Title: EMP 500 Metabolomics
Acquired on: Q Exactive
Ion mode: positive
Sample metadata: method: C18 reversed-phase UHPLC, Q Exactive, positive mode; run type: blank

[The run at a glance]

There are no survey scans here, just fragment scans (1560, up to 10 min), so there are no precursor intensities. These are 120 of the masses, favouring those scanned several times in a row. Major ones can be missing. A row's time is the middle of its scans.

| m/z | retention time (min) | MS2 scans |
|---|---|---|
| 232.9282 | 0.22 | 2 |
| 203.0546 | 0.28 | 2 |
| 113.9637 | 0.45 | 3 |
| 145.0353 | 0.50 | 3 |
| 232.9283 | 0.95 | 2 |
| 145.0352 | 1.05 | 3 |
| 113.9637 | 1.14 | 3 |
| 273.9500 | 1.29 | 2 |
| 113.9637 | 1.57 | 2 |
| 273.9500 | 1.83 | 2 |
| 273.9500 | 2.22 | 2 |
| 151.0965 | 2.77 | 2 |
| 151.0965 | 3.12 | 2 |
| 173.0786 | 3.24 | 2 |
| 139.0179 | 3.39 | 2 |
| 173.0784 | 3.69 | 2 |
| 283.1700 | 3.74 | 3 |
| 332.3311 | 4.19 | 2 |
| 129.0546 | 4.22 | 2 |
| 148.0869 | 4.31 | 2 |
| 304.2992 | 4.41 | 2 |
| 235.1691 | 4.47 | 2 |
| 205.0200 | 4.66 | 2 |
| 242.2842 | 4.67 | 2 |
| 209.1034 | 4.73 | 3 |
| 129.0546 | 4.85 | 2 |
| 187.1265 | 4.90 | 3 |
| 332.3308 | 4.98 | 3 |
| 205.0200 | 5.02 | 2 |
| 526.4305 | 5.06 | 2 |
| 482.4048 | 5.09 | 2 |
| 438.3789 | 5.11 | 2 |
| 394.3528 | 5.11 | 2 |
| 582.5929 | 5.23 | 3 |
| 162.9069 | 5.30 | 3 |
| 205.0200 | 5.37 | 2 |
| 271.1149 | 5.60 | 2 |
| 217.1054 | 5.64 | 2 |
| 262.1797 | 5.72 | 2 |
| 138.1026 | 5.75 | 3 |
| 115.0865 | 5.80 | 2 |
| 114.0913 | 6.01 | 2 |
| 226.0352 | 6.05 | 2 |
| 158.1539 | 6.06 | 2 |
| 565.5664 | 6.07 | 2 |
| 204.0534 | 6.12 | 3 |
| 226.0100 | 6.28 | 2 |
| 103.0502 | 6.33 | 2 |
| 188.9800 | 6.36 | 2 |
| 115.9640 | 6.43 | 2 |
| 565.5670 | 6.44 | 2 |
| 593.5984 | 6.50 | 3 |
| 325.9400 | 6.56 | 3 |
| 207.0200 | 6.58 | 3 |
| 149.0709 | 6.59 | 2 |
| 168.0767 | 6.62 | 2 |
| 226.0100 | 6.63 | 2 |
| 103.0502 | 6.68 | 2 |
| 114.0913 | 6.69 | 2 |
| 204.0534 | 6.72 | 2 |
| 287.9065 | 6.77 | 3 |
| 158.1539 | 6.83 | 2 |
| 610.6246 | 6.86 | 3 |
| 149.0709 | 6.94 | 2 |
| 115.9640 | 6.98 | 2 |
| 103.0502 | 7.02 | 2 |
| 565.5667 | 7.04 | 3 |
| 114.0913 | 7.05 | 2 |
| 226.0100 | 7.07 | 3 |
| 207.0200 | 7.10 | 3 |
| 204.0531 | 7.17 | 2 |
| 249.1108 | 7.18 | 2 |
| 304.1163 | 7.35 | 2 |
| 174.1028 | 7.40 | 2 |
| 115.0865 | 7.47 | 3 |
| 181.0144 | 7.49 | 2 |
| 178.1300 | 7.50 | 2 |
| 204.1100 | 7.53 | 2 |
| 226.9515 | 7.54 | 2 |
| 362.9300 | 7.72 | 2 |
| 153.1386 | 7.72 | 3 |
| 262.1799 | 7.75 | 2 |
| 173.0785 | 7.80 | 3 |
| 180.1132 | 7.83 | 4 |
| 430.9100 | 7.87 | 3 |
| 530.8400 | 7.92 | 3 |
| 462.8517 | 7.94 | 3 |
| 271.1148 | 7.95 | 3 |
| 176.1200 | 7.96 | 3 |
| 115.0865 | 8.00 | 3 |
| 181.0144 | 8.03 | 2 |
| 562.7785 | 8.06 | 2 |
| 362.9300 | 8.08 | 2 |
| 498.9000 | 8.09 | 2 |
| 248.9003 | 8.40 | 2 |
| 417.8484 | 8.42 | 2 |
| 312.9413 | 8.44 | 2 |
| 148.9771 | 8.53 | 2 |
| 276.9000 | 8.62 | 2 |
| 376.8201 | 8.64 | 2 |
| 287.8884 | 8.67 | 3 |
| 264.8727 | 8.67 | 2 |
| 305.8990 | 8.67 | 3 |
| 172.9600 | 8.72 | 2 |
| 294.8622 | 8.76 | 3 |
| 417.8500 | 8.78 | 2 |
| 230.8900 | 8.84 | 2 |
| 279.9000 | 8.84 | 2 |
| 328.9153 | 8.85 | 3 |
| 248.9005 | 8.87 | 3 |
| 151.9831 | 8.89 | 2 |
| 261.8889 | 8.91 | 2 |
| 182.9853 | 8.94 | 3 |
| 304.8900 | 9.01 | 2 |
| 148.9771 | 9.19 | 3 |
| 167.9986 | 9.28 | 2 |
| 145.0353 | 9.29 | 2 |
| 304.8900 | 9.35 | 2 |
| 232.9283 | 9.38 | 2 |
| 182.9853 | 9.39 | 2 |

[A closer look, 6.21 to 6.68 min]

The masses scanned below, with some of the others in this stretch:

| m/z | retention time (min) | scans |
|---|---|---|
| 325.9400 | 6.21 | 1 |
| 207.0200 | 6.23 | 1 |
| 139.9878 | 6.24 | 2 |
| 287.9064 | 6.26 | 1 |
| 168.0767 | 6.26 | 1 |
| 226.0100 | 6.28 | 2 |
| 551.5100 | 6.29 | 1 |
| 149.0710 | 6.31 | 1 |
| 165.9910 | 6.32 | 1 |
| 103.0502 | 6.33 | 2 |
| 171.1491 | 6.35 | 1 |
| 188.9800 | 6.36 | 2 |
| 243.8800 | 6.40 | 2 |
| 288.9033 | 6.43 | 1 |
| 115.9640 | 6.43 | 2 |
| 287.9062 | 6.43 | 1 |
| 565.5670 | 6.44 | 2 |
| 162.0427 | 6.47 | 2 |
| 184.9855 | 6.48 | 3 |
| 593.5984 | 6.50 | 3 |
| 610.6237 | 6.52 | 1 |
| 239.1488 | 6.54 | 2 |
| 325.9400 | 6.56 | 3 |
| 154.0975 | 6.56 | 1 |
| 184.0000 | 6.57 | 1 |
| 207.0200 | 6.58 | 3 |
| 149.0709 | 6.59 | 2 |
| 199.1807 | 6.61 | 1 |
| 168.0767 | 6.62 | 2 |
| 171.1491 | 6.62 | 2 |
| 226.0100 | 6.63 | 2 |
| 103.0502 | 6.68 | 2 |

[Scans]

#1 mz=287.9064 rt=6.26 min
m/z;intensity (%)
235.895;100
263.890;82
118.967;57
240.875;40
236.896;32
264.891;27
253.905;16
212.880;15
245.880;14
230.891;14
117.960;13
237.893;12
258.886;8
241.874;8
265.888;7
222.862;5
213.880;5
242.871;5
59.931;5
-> Likely inorganic or metal-containing ion.

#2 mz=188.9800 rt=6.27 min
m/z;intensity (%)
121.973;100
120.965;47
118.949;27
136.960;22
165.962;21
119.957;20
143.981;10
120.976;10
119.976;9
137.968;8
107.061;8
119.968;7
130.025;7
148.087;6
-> Likely inorganic or metal-containing ion.

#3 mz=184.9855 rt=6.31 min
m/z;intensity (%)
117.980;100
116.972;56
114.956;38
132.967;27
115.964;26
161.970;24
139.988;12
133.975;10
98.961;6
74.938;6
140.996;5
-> Likely inorganic or metal-containing ion.

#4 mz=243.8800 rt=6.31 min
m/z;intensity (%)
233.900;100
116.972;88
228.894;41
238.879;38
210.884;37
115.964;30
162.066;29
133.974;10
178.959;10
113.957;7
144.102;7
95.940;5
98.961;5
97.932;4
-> Likely inorganic or metal-containing ion.

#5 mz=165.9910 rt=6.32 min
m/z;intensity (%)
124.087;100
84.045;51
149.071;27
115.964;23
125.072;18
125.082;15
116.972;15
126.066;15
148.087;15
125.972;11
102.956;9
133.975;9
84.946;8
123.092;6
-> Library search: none. No confident formula.

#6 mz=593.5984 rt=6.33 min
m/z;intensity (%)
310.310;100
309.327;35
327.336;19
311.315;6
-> [M+H]+ of C38H76N2O2; probably CCCCCCCCCCCCCCCCCC(=O)NCCNC(=O)CCCCCCCCCCCCCCCCC or a near isomer.
Fragment ions: 309.327 C20H41N2+; 310.310 C20H40NO+; 327.336 C20H43N2O+

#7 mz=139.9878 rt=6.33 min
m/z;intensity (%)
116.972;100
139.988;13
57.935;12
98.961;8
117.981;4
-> Likely inorganic or metal-containing ion. This scan alone may not settle the call.

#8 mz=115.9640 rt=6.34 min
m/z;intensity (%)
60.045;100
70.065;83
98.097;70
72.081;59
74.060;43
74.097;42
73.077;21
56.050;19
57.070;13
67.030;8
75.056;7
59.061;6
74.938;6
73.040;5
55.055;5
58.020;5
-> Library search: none. No confident formula.

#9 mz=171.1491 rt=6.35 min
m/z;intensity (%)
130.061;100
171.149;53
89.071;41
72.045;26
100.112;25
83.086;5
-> C9H19N2O+; most likely C9H18N2O as [M+H]+. No structure assigned.

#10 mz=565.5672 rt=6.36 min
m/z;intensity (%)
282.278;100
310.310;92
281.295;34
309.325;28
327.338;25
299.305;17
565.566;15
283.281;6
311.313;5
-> [M+H]+ of C36H72N2O2; probably N-[2-(hexadecanoylamino)ethyl]octadecanamide, CCCCCCCCCCCCCCCCCC(=O)NCCNC(=O)CCCCCCCCCCCCCCC or a near isomer.
Fragment ions: 281.295 C18H37N2+; 282.278 C18H36NO+; 299.305 C18H39N2O+; 309.325 C20H41N2+; 310.310 C20H40NO+; 327.338 C20H43N2O+; 565.566 C36H73N2O2+ precursor

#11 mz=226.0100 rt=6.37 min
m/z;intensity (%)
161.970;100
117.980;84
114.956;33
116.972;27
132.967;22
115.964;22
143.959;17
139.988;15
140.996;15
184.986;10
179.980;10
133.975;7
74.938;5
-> Likely inorganic or metal-containing ion.

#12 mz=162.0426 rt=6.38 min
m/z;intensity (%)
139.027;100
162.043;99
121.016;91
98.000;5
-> Probably not a sample metabolite as such: calcium adduct ion, CaC2H10N4O2+.

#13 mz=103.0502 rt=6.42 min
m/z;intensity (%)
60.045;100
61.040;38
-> [M+H]+ of C3H6N2O2, probably Acetylurea, CC(=O)NC(N)=O.
Fragment ions: 60.045 C2H6NO+ loss of HNCO
Possible structures for C3H6N2O2 [M+H]+ (probability): Acetylurea, CC(=O)NC(N)=O (0.80); none of these (0.20)

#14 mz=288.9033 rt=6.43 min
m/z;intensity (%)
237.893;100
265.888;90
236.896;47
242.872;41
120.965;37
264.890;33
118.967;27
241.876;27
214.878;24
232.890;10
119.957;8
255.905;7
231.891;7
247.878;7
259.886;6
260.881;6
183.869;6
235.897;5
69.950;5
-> Likely inorganic or metal-containing ion.

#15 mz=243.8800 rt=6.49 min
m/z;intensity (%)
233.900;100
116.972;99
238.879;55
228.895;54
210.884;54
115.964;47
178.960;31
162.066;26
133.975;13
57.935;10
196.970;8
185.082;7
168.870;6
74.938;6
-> Likely inorganic or metal-containing ion.

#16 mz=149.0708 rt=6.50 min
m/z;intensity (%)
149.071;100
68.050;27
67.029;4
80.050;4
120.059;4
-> C8H9N2O+; most likely C8H8N2O as [M+H]+. No structure assigned.
Fragment ions: 67.029 C3H3N2+ loss of C5H6O; 68.050 C4H6N+ loss of C4H3NO; 80.050 C5H6N+ loss of C3H3NO; 149.071 C8H9N2O+ precursor

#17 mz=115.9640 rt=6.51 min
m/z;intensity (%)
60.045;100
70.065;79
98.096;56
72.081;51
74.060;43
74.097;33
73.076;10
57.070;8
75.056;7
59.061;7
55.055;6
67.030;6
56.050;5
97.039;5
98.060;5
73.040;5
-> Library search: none. No confident formula.

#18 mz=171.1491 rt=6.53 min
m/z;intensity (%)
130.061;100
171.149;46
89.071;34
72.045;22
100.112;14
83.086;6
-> C9H19N2O+; most likely C9H18N2O as [M+H]+. No structure assigned.

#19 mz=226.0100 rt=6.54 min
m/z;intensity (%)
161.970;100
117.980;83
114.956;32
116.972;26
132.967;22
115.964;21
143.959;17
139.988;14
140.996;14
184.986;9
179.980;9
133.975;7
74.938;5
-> Likely inorganic or metal-containing ion.

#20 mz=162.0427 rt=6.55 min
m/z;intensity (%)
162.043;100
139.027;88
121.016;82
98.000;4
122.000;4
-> Probably not a sample metabolite as such: calcium adduct ion, CaC2H10N4O2+.

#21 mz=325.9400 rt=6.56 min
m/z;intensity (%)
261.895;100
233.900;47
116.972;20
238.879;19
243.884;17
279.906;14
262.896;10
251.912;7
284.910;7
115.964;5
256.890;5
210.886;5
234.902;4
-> Likely inorganic or metal-containing ion.

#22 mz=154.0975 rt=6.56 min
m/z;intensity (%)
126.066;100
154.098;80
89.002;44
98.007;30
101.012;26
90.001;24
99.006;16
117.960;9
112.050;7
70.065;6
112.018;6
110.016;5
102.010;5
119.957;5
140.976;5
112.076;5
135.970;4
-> C7H12N3O+; most likely C7H11N3O as [M+H]+. No structure assigned.

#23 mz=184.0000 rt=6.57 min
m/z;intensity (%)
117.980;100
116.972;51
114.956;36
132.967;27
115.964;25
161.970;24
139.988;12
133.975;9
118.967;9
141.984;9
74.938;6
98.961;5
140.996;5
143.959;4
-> Likely inorganic or metal-containing ion.

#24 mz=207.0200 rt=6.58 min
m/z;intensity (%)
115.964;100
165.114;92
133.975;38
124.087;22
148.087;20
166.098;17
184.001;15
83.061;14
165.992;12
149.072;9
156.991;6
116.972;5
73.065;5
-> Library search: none. No confident formula.

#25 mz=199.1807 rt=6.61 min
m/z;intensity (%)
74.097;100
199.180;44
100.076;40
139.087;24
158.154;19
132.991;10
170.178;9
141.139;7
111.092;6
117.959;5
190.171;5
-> C11H23N2O+; most likely C11H22N2O as [M+H]+. No structure assigned.
Fragment ions: 74.097 C4H12N+ loss of C7H11NO; 100.076 C5H10NO+ loss of C6H13N; 111.092 C6H11N2+ loss of C5H12O; 141.139 C8H17N2+ loss of C3H6O; 158.154 C9H20NO+ loss of C2H3N; 199.180 C11H23N2O+ precursor
Possible structures for C11H22N2O [M+H]+ (probability): 3-cyclohexyl-1,1-diethylurea, CCN(CC)C(=O)NC1CCCCC1 (0.36); none of these (0.64)

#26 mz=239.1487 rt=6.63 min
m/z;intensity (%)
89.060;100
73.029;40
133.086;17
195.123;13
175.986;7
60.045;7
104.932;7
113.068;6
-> [M+H]+ of C10H22O6, probably pentaethylene glycol, OCCOCCOCCOCCOCCO.
Fragment ions: 73.029 C3H5O2+; 89.060 C4H9O2+ from *CCOCCO; 133.086 C6H13O3+ from *CCOCCOCCO; 195.123 C8H19O5+ loss of C2H4O
Possible structures for C10H22O6 [M+H]+ (probability): pentaethylene glycol, OCCOCCOCCOCCOCCO (0.86); none of these (0.14)

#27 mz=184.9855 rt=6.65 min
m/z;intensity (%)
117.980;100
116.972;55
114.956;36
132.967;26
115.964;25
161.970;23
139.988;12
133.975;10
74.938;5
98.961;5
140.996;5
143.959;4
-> Likely inorganic or metal-containing ion.

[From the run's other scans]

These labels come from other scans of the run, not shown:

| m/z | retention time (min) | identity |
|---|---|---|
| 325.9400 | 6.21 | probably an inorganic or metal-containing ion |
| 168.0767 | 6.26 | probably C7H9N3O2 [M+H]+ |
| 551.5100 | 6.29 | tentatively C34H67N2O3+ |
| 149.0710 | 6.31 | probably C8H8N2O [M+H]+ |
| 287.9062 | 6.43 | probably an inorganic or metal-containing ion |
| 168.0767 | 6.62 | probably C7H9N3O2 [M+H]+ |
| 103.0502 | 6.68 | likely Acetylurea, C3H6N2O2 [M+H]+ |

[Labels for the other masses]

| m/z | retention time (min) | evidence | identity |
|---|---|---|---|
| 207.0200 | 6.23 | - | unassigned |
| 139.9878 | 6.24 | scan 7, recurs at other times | probably an inorganic or metal-containing ion (perhaps background, or a peak's tail) |
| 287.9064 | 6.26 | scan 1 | probably an inorganic or metal-containing ion |
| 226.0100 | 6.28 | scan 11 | probably an inorganic or metal-containing ion |
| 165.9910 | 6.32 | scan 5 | unassigned |
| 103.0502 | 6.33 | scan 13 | likely Acetylurea, C3H6N2O2 [M+H]+ |
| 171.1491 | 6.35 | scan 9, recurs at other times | probably C9H18N2O [M+H]+ (perhaps background, or a peak's tail) |
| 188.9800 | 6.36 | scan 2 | probably an inorganic or metal-containing ion |
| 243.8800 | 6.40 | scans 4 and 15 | probably an inorganic or metal-containing ion |
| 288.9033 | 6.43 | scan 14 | probably an inorganic or metal-containing ion |
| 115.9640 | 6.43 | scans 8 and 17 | unassigned |
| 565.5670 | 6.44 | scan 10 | likely N-[2-(hexadecanoylamino)ethyl]octadecanamide or an isomer, C36H72N2O2 [M+H]+, usually a lab contaminant |
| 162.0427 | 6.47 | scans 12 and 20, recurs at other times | probably a calcium adduct ion (perhaps background, or a peak's tail) |
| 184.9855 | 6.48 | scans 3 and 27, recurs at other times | probably an inorganic or metal-containing ion (perhaps background, or a peak's tail) |
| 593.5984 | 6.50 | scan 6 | likely CCCCCCCCCCCCCCCCCC(=O)NCCNC(=O)CCCCCCCCCCCCCCCCC or an isomer, C38H76N2O2 [M+H]+, usually a lab contaminant |
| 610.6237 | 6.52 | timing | probably [M+NH4]+ of the molecule that gives 593.5984 (C38H76N2O2), usually a lab contaminant |
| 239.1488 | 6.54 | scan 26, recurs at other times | likely pentaethylene glycol, C10H22O6 [M+H]+, usually a lab contaminant (perhaps background, or a peak's tail) |
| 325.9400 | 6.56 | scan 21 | probably an inorganic or metal-containing ion |
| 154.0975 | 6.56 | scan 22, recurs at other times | probably C7H11N3O [M+H]+ (perhaps background, or a peak's tail) |
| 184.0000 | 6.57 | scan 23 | probably an inorganic or metal-containing ion |
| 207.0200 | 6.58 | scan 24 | unassigned |
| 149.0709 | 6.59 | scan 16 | probably C8H8N2O [M+H]+ |
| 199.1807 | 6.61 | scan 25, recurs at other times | probably C11H22N2O [M+H]+ (perhaps background, or a peak's tail) |
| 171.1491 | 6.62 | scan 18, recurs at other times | probably C9H18N2O [M+H]+ (perhaps background, or a peak's tail) |
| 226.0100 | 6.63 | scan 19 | probably an inorganic or metal-containing ion |

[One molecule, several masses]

- At 6.50 min, 2 masses probably come from one molecule, likely CCCCCCCCCCCCCCCCCC(=O)NCCNC(=O)CCCCCCCCCCCCCCCCC or an isomer (C38H76N2O2), usually a lab contaminant: 593.5984 [M+H]+ and 610.6237 [M+NH4]+.